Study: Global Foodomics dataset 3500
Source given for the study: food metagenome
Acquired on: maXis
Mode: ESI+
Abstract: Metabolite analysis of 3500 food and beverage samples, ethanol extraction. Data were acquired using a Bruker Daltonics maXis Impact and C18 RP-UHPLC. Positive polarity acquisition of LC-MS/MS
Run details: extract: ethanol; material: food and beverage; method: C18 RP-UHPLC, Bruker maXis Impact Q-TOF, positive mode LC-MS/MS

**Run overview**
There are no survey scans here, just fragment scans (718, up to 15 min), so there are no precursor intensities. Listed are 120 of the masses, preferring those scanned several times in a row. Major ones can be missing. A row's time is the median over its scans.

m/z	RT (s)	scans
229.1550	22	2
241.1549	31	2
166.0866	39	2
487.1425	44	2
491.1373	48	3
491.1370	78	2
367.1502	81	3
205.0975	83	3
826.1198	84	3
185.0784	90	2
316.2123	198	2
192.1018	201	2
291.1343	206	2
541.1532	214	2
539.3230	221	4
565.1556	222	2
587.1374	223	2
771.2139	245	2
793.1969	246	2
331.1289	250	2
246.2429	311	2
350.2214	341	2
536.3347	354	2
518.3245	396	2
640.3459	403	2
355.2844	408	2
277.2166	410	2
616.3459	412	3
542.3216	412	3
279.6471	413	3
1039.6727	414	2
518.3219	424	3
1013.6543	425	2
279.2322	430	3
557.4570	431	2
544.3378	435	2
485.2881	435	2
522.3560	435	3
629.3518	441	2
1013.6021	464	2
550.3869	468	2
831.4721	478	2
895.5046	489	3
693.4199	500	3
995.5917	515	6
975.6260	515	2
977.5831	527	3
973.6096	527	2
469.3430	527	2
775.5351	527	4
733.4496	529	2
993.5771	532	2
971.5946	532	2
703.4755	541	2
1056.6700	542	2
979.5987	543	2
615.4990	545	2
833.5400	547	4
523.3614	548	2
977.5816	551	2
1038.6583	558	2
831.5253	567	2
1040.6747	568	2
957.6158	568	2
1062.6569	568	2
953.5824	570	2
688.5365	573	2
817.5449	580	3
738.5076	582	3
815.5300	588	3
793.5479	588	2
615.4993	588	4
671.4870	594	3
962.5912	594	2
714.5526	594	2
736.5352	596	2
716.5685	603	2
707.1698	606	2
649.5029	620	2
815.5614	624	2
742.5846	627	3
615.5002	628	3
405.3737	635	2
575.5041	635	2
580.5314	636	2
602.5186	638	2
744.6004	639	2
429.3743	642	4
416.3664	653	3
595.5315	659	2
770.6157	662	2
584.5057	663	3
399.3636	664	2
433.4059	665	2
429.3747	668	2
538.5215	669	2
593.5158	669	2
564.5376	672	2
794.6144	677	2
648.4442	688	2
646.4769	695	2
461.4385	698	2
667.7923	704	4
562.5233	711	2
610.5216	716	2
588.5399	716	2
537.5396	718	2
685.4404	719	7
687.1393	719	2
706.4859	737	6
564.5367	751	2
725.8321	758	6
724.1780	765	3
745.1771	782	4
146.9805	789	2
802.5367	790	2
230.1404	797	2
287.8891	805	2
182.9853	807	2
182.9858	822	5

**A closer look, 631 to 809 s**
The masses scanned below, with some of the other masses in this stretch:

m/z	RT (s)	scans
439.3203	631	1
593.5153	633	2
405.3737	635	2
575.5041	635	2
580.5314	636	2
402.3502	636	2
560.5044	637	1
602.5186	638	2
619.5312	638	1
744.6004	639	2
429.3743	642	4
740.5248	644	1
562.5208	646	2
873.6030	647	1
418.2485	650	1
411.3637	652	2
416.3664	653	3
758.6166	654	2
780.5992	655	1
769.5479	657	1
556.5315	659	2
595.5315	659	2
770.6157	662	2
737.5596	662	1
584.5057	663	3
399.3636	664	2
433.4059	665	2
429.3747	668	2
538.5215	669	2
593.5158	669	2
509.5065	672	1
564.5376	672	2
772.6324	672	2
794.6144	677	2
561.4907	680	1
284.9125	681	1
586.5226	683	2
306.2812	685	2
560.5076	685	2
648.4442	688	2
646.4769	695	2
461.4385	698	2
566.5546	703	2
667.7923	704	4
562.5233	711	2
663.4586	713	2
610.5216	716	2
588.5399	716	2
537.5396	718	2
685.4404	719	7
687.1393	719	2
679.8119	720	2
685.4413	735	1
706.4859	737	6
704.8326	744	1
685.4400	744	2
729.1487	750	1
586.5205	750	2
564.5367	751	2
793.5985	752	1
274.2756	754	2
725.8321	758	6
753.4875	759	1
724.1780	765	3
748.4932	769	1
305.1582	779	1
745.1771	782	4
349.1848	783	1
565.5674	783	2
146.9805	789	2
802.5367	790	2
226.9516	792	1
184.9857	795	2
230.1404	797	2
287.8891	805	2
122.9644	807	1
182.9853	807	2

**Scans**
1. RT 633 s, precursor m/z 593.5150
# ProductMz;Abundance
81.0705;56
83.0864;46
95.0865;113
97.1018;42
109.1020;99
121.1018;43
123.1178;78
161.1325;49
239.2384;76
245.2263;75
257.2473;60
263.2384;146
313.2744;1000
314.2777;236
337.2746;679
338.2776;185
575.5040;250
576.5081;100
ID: C37H69O5+; most likely C37H68O5 as [M+H]+. No structure assigned. Confidence 1.00. Likely class: Glycerolipids.
Peaks: 81.0705 C6H9+ | 83.0864 C6H11+ | 95.0865 C7H11+ | 97.1018 C7H13+ | 109.1020 C8H13+ | 121.1018 C9H13+ | 123.1178 C9H15+ | 161.1325 C12H17+ | 239.2384 C16H31O+ | 245.2263 C18H29+ | 263.2384 C18H31O+ | 313.2744 C19H37O3+ | 337.2746 C21H37O3+ | 575.5040 C37H67O4+ loss of H2O

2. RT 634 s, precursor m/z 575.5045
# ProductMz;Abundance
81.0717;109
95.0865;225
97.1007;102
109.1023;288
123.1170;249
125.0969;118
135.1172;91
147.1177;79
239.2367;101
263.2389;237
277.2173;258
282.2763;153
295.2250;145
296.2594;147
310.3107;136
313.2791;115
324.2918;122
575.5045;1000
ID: C37H67O4+; most likely C37H68O5 as [M+H-H2O]+. No structure assigned. This scan alone may not settle the call. Confidence 0.70.
Peaks: 95.0865 C7H11+ | 97.1007 C7H13+ | 109.1023 C8H13+ | 123.1170 C9H15+ | 125.0969 C8H13O+ | 135.1172 C10H15+ | 147.1177 C11H15+ | 263.2389 C18H31O+ | 277.2173 C18H29O2+ | 575.5045 C37H67O4+ precursor

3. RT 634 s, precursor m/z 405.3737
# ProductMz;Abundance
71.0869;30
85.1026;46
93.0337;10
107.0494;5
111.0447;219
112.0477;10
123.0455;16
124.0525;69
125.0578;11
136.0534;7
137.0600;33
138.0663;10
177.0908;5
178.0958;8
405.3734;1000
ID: [M+H]+ of C27H48O2; probably 5-henicosylbenzene-1,3-diol, CCCCCCCCCCCCCCCCCCCCCc1cc(O)cc(O)c1 or a near isomer. Confidence 0.73.
Peaks: 93.0337 C6H5O+ | 111.0447 C6H7O2+ | 124.0525 C7H8O2+• | 137.0600 C8H9O2+ | 405.3734 C27H49O2+ precursor

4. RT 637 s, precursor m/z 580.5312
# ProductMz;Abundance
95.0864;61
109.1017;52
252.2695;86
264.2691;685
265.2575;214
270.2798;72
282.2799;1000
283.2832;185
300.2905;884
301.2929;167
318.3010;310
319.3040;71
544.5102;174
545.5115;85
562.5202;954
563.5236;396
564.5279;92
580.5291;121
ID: C36H70NO4+; most likely C36H69NO4 as [M+H]+. No structure assigned. Confidence 0.99.
Peaks: 95.0864 C7H11+ | 109.1017 C8H13+ | 252.2695 C17H34N+ | 264.2691 C18H34N+ | 270.2798 C17H36NO+ | 282.2799 C18H36NO+ | 300.2905 C18H38NO2+ | 318.3010 C18H40NO3+ | 544.5102 C36H66NO2+ loss of 2 H2O | 562.5202 C36H68NO3+ loss of H2O | 580.5291 C36H70NO4+ precursor

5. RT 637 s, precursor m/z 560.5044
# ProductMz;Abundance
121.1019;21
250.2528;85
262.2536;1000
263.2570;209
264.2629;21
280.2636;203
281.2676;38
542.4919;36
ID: C36H66NO3+; most likely C36H65NO3 as [M+H]+. No structure assigned. Confidence 0.98.
Peaks: 250.2528 C17H32N+ | 262.2536 C18H32N+ | 280.2636 C18H34NO+

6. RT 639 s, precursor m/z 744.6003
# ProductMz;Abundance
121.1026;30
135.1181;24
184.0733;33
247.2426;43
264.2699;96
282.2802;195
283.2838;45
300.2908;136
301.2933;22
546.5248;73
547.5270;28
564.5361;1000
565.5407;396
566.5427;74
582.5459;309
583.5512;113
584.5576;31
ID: Lipid HexCer 36:1;O3 (C42H81NO9, [M+H]+); chains and positions are not fixed. Confidence 0.98.
Peaks: 247.2426 C18H31+ | 264.2699 C18H34N+ | 282.2802 C18H36NO+ | 300.2908 C18H38NO2+ | 546.5248 C36H68NO2+ | 564.5361 C36H70NO3+ | 582.5459 C36H72NO4+

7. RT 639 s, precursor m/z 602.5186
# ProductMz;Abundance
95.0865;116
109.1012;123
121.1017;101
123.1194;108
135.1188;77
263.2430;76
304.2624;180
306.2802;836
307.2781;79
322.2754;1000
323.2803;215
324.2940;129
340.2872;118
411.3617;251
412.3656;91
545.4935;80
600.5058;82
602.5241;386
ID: By mass alone: 121.1017 C9H13+, 109.1012 C8H13+, 95.0865 C7H11+. No confident formula. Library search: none.

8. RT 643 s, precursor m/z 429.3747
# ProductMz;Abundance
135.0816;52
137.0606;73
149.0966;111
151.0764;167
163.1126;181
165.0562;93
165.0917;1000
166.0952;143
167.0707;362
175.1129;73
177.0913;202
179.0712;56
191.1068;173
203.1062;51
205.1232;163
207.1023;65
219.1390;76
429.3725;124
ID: Tentative composition C29H49O2+. Confidence 0.58.
Peaks: 135.0816 C9H11O+ | 137.0606 C8H9O2+ | 149.0966 C10H13O+ | 151.0764 C9H11O2+ | 163.1126 C11H15O+ | 165.0917 C10H13O2+ | 175.1129 C12H15O+ | 177.0913 C11H13O2+ | 191.1068 C12H15O2+ | 205.1232 C13H17O2+ | 219.1390 C14H19O2+ | 429.3725 C29H49O2+ precursor

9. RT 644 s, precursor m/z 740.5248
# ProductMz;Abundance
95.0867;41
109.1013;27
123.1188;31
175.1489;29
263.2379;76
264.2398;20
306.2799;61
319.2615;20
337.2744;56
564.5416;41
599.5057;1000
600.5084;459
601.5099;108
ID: phosphatidylethanolamine; PE 36:4; C41H74NO8P; [M+H]+. Only the total of carbons and double bonds is known.
Peaks: 95.0867 C7H11+ | 263.2379 C18H31O+ | 306.2799 C20H36NO+ | 337.2744 C21H37O3+ | 599.5057 C39H67O4+

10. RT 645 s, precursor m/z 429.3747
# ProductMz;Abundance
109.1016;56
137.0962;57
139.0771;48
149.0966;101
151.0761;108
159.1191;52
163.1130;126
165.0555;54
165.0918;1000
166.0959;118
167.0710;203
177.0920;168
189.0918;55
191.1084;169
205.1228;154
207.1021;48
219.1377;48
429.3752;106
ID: Tentative composition C29H49O2+. Confidence 0.58.
Peaks: 109.1016 C8H13+ | 137.0962 C9H13O+ | 149.0966 C10H13O+ | 151.0761 C9H11O2+ | 163.1130 C11H15O+ | 165.0918 C10H13O2+ | 177.0920 C11H13O2+ | 189.0918 C12H13O2+ | 191.1084 C12H15O2+ | 205.1228 C13H17O2+ | 429.3752 C29H49O2+ precursor

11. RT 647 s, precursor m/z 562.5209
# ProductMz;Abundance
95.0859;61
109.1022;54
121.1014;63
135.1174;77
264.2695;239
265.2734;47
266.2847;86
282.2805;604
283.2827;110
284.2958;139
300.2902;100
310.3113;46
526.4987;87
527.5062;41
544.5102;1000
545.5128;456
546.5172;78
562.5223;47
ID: Tentatively the lipid Cer 36:3;O2 (C36H67NO3, [M+H]+). Confidence 0.55.
Peaks: 95.0859 C7H11+ | 109.1022 C8H13+ | 121.1014 C9H13+ | 135.1174 C10H15+ | 264.2695 C18H34N+ | 266.2847 C18H36N+ | 282.2805 C18H36NO+ | 284.2958 C18H38NO+ | 300.2902 C18H38NO2+ | 310.3113 C20H40NO+ | 526.4987 C36H64NO+ loss of 2 H2O | 544.5102 C36H66NO2+ loss of H2O | 562.5223 C36H68NO3+ precursor

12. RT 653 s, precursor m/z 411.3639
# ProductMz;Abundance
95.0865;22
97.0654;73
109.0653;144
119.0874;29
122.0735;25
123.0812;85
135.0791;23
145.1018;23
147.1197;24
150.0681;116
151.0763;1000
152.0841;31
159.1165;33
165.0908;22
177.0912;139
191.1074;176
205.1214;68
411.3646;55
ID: By mass alone: 151.0763 C9H11O2+, 123.0812 C8H11O+, 109.0653 C7H9O+, 97.0654 C6H9O+. No confident formula. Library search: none.

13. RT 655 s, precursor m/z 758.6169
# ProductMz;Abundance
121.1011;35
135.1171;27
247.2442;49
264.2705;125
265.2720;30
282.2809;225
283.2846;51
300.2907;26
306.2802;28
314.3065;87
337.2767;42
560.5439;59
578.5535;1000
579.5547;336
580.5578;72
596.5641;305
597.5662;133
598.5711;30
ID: Tentatively the lipid HexCer 37:1;O3 (C43H83NO9, [M+H]+). Confidence 0.65.
Peaks: 264.2705 C18H34N+ | 282.2809 C18H36NO+ | 314.3065 C19H40NO2+ | 560.5439 C37H70NO2+ | 578.5535 C37H72NO3+ | 596.5641 C37H74NO4+

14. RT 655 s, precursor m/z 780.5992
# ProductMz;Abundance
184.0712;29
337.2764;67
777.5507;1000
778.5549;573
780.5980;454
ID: Elutes with scan 13, and the two masses fit one molecule, C43H83NO9, as [M+H]+ there and [M+Na]+ here. The ion is then C43H83NNaO9+.

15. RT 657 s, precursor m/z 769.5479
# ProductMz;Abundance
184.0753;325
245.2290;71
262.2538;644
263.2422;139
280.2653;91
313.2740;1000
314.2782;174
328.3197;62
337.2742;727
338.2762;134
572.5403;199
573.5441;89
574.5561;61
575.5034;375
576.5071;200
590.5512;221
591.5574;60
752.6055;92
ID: Tentatively the lipid PC 34:5 (C42H74NO8P, [M+NH4]+). This scan alone may not settle the call. Confidence 0.66.
Peaks: 262.2538 C18H32N+ | 280.2653 C18H34NO+ | 313.2740 C19H37O3+ | 337.2742 C21H37O3+ | 574.5561 C38H72NO2+ | 590.5512 C38H72NO3+

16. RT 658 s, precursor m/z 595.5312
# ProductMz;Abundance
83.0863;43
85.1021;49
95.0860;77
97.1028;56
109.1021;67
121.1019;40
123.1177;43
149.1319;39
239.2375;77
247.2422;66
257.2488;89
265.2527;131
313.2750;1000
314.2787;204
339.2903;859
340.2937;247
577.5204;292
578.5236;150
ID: Tentative composition C37H71O5+.
Peaks: 83.0863 C6H11+ | 85.1021 C6H13+ | 95.0860 C7H11+ | 109.1021 C8H13+ | 121.1019 C9H13+ | 123.1177 C9H15+ | 239.2375 C16H31O+ | 247.2422 C18H31+ | 257.2488 C16H33O2+ | 265.2527 C18H33O+ | 313.2750 C19H37O3+ | 339.2903 C21H39O3+ | 577.5204 C37H69O4+ loss of H2O

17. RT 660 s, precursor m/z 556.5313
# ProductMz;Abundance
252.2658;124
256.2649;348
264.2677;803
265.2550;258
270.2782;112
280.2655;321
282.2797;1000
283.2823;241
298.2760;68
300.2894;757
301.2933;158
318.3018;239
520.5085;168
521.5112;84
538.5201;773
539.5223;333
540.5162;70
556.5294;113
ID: Likely the lipid Cer 34:0;O3 (C34H69NO4, [M+H]+).

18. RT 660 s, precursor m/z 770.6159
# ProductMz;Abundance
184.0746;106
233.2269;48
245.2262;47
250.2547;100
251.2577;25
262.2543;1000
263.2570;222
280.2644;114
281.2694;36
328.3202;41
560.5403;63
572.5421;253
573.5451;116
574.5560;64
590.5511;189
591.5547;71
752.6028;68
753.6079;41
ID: Lipid HexCer 38:2;O3 (C44H83NO9, [M+H]+); chains and positions are not fixed. Confidence 0.99.
Peaks: 233.2269 C17H29+ | 250.2547 C17H32N+ | 262.2543 C18H32N+ | 280.2644 C18H34NO+ | 560.5403 C37H70NO2+ | 572.5421 C38H70NO2+ | 574.5560 C38H72NO2+ | 590.5511 C38H72NO3+

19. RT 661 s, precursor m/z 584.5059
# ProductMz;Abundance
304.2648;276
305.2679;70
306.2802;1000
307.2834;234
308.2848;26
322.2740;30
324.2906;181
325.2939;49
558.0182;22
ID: C38H66NO3+; most likely C38H65NO3 as [M+H]+. No structure assigned. Confidence 0.84. Likely class: Fatty Acyls.
Chance of each structure for C38H65NO3 [M+H]+: CCC=CCC=CCC=CCCCCCCCC(=O)NCCOC(=O)CCCCCCCC=CCC=CCCCCC (in silico): 11% | none of these: 89%
Peaks: 304.2648 C20H34NO+ | 306.2802 C20H36NO+ | 324.2906 C20H38NO2+

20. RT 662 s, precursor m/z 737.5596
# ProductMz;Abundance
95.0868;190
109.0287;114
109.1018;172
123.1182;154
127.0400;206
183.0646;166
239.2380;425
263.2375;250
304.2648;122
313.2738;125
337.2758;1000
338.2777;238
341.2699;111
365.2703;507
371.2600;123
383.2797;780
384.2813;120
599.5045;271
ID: By mass alone: 127.0400 C6H7O3+, 109.1018 C8H13+, 109.0287 C6H5O2+. No confident formula. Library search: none.

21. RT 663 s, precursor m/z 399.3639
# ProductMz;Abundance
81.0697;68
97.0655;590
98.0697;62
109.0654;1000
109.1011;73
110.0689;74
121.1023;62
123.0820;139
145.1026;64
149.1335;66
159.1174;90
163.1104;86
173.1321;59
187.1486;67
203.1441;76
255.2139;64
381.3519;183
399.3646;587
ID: [M+H]+ of C28H46O; best candidate, uncertain: campest-4-en-3-one, CC(C)C(C)CCC(C)C1CCC2C3CCC4=CC(=O)CCC4(C)C3CCC12C. Confidence 0.68. Likely class: Steroids and steroid derivatives.
Chance of each structure for C28H46O [M+H]+: campest-4-en-3-one, CC(C)C(C)CCC(C)C1CCC2C3CCC4=CC(=O)CCC4(C)C3CCC12C: 68% | CCC(C)CCCC(C)C1CCC2C3CCC4=CC(=O)CCC4(C)C3CCC12C: 3% | none of these: 29%
Peaks: 81.0697 C6H9+ | 97.0655 C6H9O+ | 109.0654 C7H9O+ | 109.1011 C8H13+ | 121.1023 C9H13+ | 145.1026 C11H13+ | 149.1335 C11H17+ | 159.1174 C12H15+ | 187.1486 C14H19+ | 203.1441 C14H19O+ | 381.3519 C28H45+ loss of H2O | 399.3646 C28H47O+ precursor

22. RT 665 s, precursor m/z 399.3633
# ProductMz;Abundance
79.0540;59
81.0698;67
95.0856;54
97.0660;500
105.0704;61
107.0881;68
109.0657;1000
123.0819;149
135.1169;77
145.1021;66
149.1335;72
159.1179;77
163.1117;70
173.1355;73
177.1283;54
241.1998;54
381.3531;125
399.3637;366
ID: [M+H]+ of C28H46O; best candidate, uncertain: campest-4-en-3-one, CC(C)C(C)CCC(C)C1CCC2C3CCC4=CC(=O)CCC4(C)C3CCC12C. Confidence 0.67.
Chance of each structure for C28H46O [M+H]+: campest-4-en-3-one, CC(C)C(C)CCC(C)C1CCC2C3CCC4=CC(=O)CCC4(C)C3CCC12C: 67% | CCC(C)CCCC(C)C1CCC2C3CCC4=CC(=O)CCC4(C)C3CCC12C: 3% | none of these: 30%
Peaks: 79.0540 C6H7+ | 81.0698 C6H9+ | 95.0856 C7H11+ | 97.0660 C6H9O+ | 105.0704 C8H9+ | 109.0657 C7H9O+ | 123.0819 C8H11O+ | 135.1169 C10H15+ | 145.1021 C11H13+ | 149.1335 C11H17+ | 159.1179 C12H15+ | 163.1117 C11H15O+ | 177.1283 C12H17O+ | 381.3531 C28H45+ loss of H2O | 399.3637 C28H47O+ precursor

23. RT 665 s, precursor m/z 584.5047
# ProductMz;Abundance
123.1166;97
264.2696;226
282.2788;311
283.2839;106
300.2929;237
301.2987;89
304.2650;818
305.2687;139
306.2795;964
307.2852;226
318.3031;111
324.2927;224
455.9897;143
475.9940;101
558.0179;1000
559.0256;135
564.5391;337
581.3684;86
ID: By mass alone: 123.1166 C9H15+. No confident formula. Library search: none.

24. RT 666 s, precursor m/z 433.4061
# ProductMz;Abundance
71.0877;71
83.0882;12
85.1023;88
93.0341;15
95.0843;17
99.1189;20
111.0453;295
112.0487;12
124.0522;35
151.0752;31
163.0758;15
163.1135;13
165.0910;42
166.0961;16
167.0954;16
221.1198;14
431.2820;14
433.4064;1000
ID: [M+H]+ of C29H52O2; a weak lead is 5-Tricosyl-1,3-benzenediol, CCCCCCCCCCCCCCCCCCCCCCCc1cc(O)cc(O)c1 or something close to it. Confidence 0.61.
Peaks: 85.1023 C6H13+ | 93.0341 C6H5O+ | 111.0453 C6H7O2+ | 124.0522 C7H8O2+• | 151.0752 C9H11O2+ | 165.0910 C10H13O2+ | 433.4064 C29H53O2+ precursor

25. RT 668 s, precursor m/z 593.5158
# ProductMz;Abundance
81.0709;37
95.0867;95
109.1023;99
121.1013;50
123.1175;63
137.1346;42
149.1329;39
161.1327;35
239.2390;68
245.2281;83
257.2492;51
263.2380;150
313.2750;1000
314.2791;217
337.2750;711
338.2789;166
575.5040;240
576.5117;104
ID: C37H69O5+; most likely C37H68O5 as [M+H]+. No structure assigned. Confidence 1.00.
Peaks: 95.0867 C7H11+ | 109.1023 C8H13+ | 121.1013 C9H13+ | 123.1175 C9H15+ | 239.2390 C16H31O+ | 245.2281 C18H29+ | 257.2492 C16H33O2+ | 263.2380 C18H31O+ | 313.2750 C19H37O3+ | 337.2750 C21H37O3+ | 575.5040 C37H67O4+ loss of H2O | 576.5117 C37H68O4+•

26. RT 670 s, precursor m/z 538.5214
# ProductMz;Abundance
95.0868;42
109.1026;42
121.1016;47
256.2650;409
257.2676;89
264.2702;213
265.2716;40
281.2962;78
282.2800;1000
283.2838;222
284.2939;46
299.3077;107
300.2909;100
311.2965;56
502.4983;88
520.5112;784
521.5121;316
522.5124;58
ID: Lipid Cer 34:1;O2 (C34H67NO3, [M+H]+); chains and positions are not fixed. Confidence 0.91.
Peaks: 95.0868 C7H11+ | 109.1026 C8H13+ | 121.1016 C9H13+ | 256.2650 C16H34NO+ | 264.2702 C18H34N+ | 282.2800 C18H36NO+ | 300.2909 C18H38NO2+ | 311.2965 C20H39O2+ | 502.4983 C34H64NO+ loss of 2 H2O | 520.5112 C34H66NO2+ loss of H2O

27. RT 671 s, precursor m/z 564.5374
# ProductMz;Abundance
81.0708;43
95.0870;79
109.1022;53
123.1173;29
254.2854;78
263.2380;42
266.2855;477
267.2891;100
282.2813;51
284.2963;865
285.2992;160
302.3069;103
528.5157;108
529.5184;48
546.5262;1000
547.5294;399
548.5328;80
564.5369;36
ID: C36H70NO3+; most likely C36H69NO3 as [M+H]+. No structure assigned. Confidence 0.99. Likely class: Sphingolipids.
Peaks: 81.0708 C6H9+ | 109.1022 C8H13+ | 254.2854 C17H36N+ | 263.2380 C18H31O+ | 266.2855 C18H36N+ | 282.2813 C18H36NO+ | 284.2963 C18H38NO+ | 302.3069 C18H40NO2+ | 528.5157 C36H66NO+ loss of 2 H2O | 546.5262 C36H68NO2+ loss of H2O | 564.5369 C36H70NO3+ precursor

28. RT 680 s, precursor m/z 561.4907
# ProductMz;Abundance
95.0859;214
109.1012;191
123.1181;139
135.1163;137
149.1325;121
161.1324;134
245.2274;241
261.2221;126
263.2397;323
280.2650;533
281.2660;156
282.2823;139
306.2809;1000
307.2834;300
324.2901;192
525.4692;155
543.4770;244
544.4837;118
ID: The ion is C36H65O4+. This scan alone may not settle the call. Much of the strong signal is not assigned to this ion.

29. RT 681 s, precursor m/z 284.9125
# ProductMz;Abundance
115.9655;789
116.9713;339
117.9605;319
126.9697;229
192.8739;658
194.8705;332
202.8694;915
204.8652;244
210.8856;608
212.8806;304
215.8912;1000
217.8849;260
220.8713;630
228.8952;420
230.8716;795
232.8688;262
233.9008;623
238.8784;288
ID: Reads as inorganic or metal-containing ion. Confidence 0.80.

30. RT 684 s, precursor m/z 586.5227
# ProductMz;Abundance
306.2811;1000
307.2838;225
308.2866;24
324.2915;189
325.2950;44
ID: C38H68NO3+; most likely C38H67NO3 as [M+H]+. No structure assigned. Confidence 0.94.
Chance of each structure for C38H67NO3 [M+H]+: CCCCCC=CCC=CCCCCCCCC(=O)NCCOC(=O)CCCCCCCC=CCC=CCCCCC (in silico): 18% | CCCCCC=CCC=CCCCCCCCC(=O)N(CCO)C(=O)CCCCCCCC=CCC=CCCCCC: 4% | none of these: 78%
Peaks: 306.2811 C20H36NO+ | 324.2915 C20H38NO2+

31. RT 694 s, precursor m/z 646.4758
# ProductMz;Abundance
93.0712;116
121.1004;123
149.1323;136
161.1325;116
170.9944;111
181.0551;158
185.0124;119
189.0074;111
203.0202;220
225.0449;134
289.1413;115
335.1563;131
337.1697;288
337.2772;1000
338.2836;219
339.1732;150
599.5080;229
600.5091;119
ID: By mass alone: 161.1325 C12H17+. No confident formula. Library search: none.

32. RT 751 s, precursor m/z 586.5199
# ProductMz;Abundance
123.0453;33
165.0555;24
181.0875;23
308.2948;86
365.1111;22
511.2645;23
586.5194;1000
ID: C36H69NNaO3+; most likely C36H69NO3 as [M+Na]+. No structure assigned. This ion alone may not settle the call. Confidence 0.71.
Peaks: 123.0453 C7H7O2+ | 181.0875 C10H13O3+ | 586.5194 C36H69NNaO3+ precursor

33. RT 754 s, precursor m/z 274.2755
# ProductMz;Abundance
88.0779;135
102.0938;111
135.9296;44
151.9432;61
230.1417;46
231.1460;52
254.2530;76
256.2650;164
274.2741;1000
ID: [M+H]+ of C16H35NO2; a weak lead is Lauryldiethanolamine, CCCCCCCCCCCCN(CCO)CCO or something close to it.

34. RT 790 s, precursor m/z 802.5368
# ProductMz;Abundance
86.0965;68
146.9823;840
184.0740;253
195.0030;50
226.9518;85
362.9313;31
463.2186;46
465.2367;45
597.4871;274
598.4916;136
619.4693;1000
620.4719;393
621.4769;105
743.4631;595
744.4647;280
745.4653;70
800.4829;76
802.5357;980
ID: Lipid PC 36:5 (C44H78NO8P, [M+Na]+); chains and positions are not fixed. Confidence 0.97.
Peaks: 86.0965 C5H12N+ | 146.9823 C2H5NaO4P+ | 195.0030 C3H9NaO6P+ | 619.4693 C32H69NaO7P+ | 743.4631 C41H69NaO8P+ loss of C3H9N | 802.5357 C44H78NNaO8P+ precursor

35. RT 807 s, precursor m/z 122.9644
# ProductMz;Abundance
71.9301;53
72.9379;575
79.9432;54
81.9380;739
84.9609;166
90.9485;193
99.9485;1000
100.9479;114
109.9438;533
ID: Reads as inorganic or metal-containing ion. Confidence 0.80.

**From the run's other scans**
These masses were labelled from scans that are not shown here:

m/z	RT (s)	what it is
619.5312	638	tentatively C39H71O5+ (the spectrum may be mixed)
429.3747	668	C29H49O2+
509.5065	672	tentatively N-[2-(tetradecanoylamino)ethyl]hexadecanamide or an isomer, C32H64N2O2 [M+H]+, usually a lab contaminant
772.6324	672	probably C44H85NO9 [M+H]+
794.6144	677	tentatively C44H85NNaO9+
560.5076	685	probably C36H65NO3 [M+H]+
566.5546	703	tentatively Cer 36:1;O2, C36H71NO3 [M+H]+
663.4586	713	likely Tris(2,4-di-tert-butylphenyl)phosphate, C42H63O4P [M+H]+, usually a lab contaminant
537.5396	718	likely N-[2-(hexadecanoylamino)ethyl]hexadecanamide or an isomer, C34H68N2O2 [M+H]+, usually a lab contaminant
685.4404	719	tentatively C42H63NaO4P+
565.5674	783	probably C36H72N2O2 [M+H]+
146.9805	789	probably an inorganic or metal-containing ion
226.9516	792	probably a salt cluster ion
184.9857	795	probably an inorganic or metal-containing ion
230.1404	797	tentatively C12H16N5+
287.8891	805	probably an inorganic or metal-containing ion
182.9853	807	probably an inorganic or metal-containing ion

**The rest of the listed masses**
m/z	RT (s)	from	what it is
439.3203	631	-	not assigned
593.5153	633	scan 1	probably C37H68O5 [M+H]+
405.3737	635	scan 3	likely 5-henicosylbenzene-1,3-diol or an isomer, C27H48O2 [M+H]+
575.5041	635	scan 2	probably C37H68O5 [M+H-H2O]+
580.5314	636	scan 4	probably C36H69NO4 [M+H]+
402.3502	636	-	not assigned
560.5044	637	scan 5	probably C36H65NO3 [M+H]+
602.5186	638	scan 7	not assigned
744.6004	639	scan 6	HexCer 36:1;O3, C42H81NO9 [M+H]+
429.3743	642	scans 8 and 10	tentatively C29H49O2+
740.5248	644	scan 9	PE 36:4, C41H74NO8P [M+H]+
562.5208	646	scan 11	tentatively Cer 36:3;O2, C36H67NO3 [M+H]+
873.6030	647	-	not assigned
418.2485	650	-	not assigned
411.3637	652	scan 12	not assigned
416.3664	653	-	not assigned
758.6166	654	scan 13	tentatively HexCer 37:1;O3, C43H83NO9 [M+H]+
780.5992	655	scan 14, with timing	probably [M+Na]+ of the molecule that gives 758.6166 (tentatively HexCer 37:1;O3)
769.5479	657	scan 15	tentatively PC 34:5, C42H74NO8P [M+NH4]+
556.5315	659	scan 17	likely Cer 34:0;O3, C34H69NO4 [M+H]+
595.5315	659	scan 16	tentatively C37H71O5+
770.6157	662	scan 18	HexCer 38:2;O3, C44H83NO9 [M+H]+
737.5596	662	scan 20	not assigned
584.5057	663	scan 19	probably C38H65NO3 [M+H]+
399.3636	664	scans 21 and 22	tentatively campest-4-en-3-one, C28H46O [M+H]+
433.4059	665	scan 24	tentatively 5-Tricosyl-1,3-benzenediol or an isomer, C29H52O2 [M+H]+
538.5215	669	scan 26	Cer 34:1;O2, C34H67NO3 [M+H]+
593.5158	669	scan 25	probably C37H68O5 [M+H]+
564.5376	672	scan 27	probably C36H69NO3 [M+H]+
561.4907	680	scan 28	probably C36H65O4+ (the spectrum may be mixed)
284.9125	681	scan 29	probably an inorganic or metal-containing ion
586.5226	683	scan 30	probably C38H67NO3 [M+H]+
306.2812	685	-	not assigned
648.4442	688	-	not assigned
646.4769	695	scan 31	not assigned
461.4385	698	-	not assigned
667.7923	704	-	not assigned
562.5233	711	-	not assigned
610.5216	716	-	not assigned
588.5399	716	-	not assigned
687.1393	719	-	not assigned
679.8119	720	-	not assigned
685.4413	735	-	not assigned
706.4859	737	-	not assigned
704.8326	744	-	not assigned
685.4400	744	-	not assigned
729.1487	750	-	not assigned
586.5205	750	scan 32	probably C36H69NO3 [M+Na]+
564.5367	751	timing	probably [M+H]+ of the molecule that gives 586.5205 (C36H69NO3)
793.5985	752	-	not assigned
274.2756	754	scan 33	tentatively Lauryldiethanolamine or an isomer, C16H35NO2 [M+H]+, usually a lab contaminant
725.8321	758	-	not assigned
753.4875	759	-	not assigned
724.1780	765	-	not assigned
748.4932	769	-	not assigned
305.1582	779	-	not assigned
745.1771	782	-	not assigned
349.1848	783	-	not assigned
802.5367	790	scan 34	PC 36:5, C44H78NO8P [M+Na]+
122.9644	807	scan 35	probably an inorganic or metal-containing ion

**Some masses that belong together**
- At 654 s, 2 masses probably come from one molecule, tentatively HexCer 37:1;O3 (C43H83NO9): 758.6166 [M+H]+ and 780.5992 [M+Na]+.
- At 750 s, 2 masses probably come from one molecule, C36H69NO3: 586.5205 [M+Na]+ and 564.5367 [M+H]+.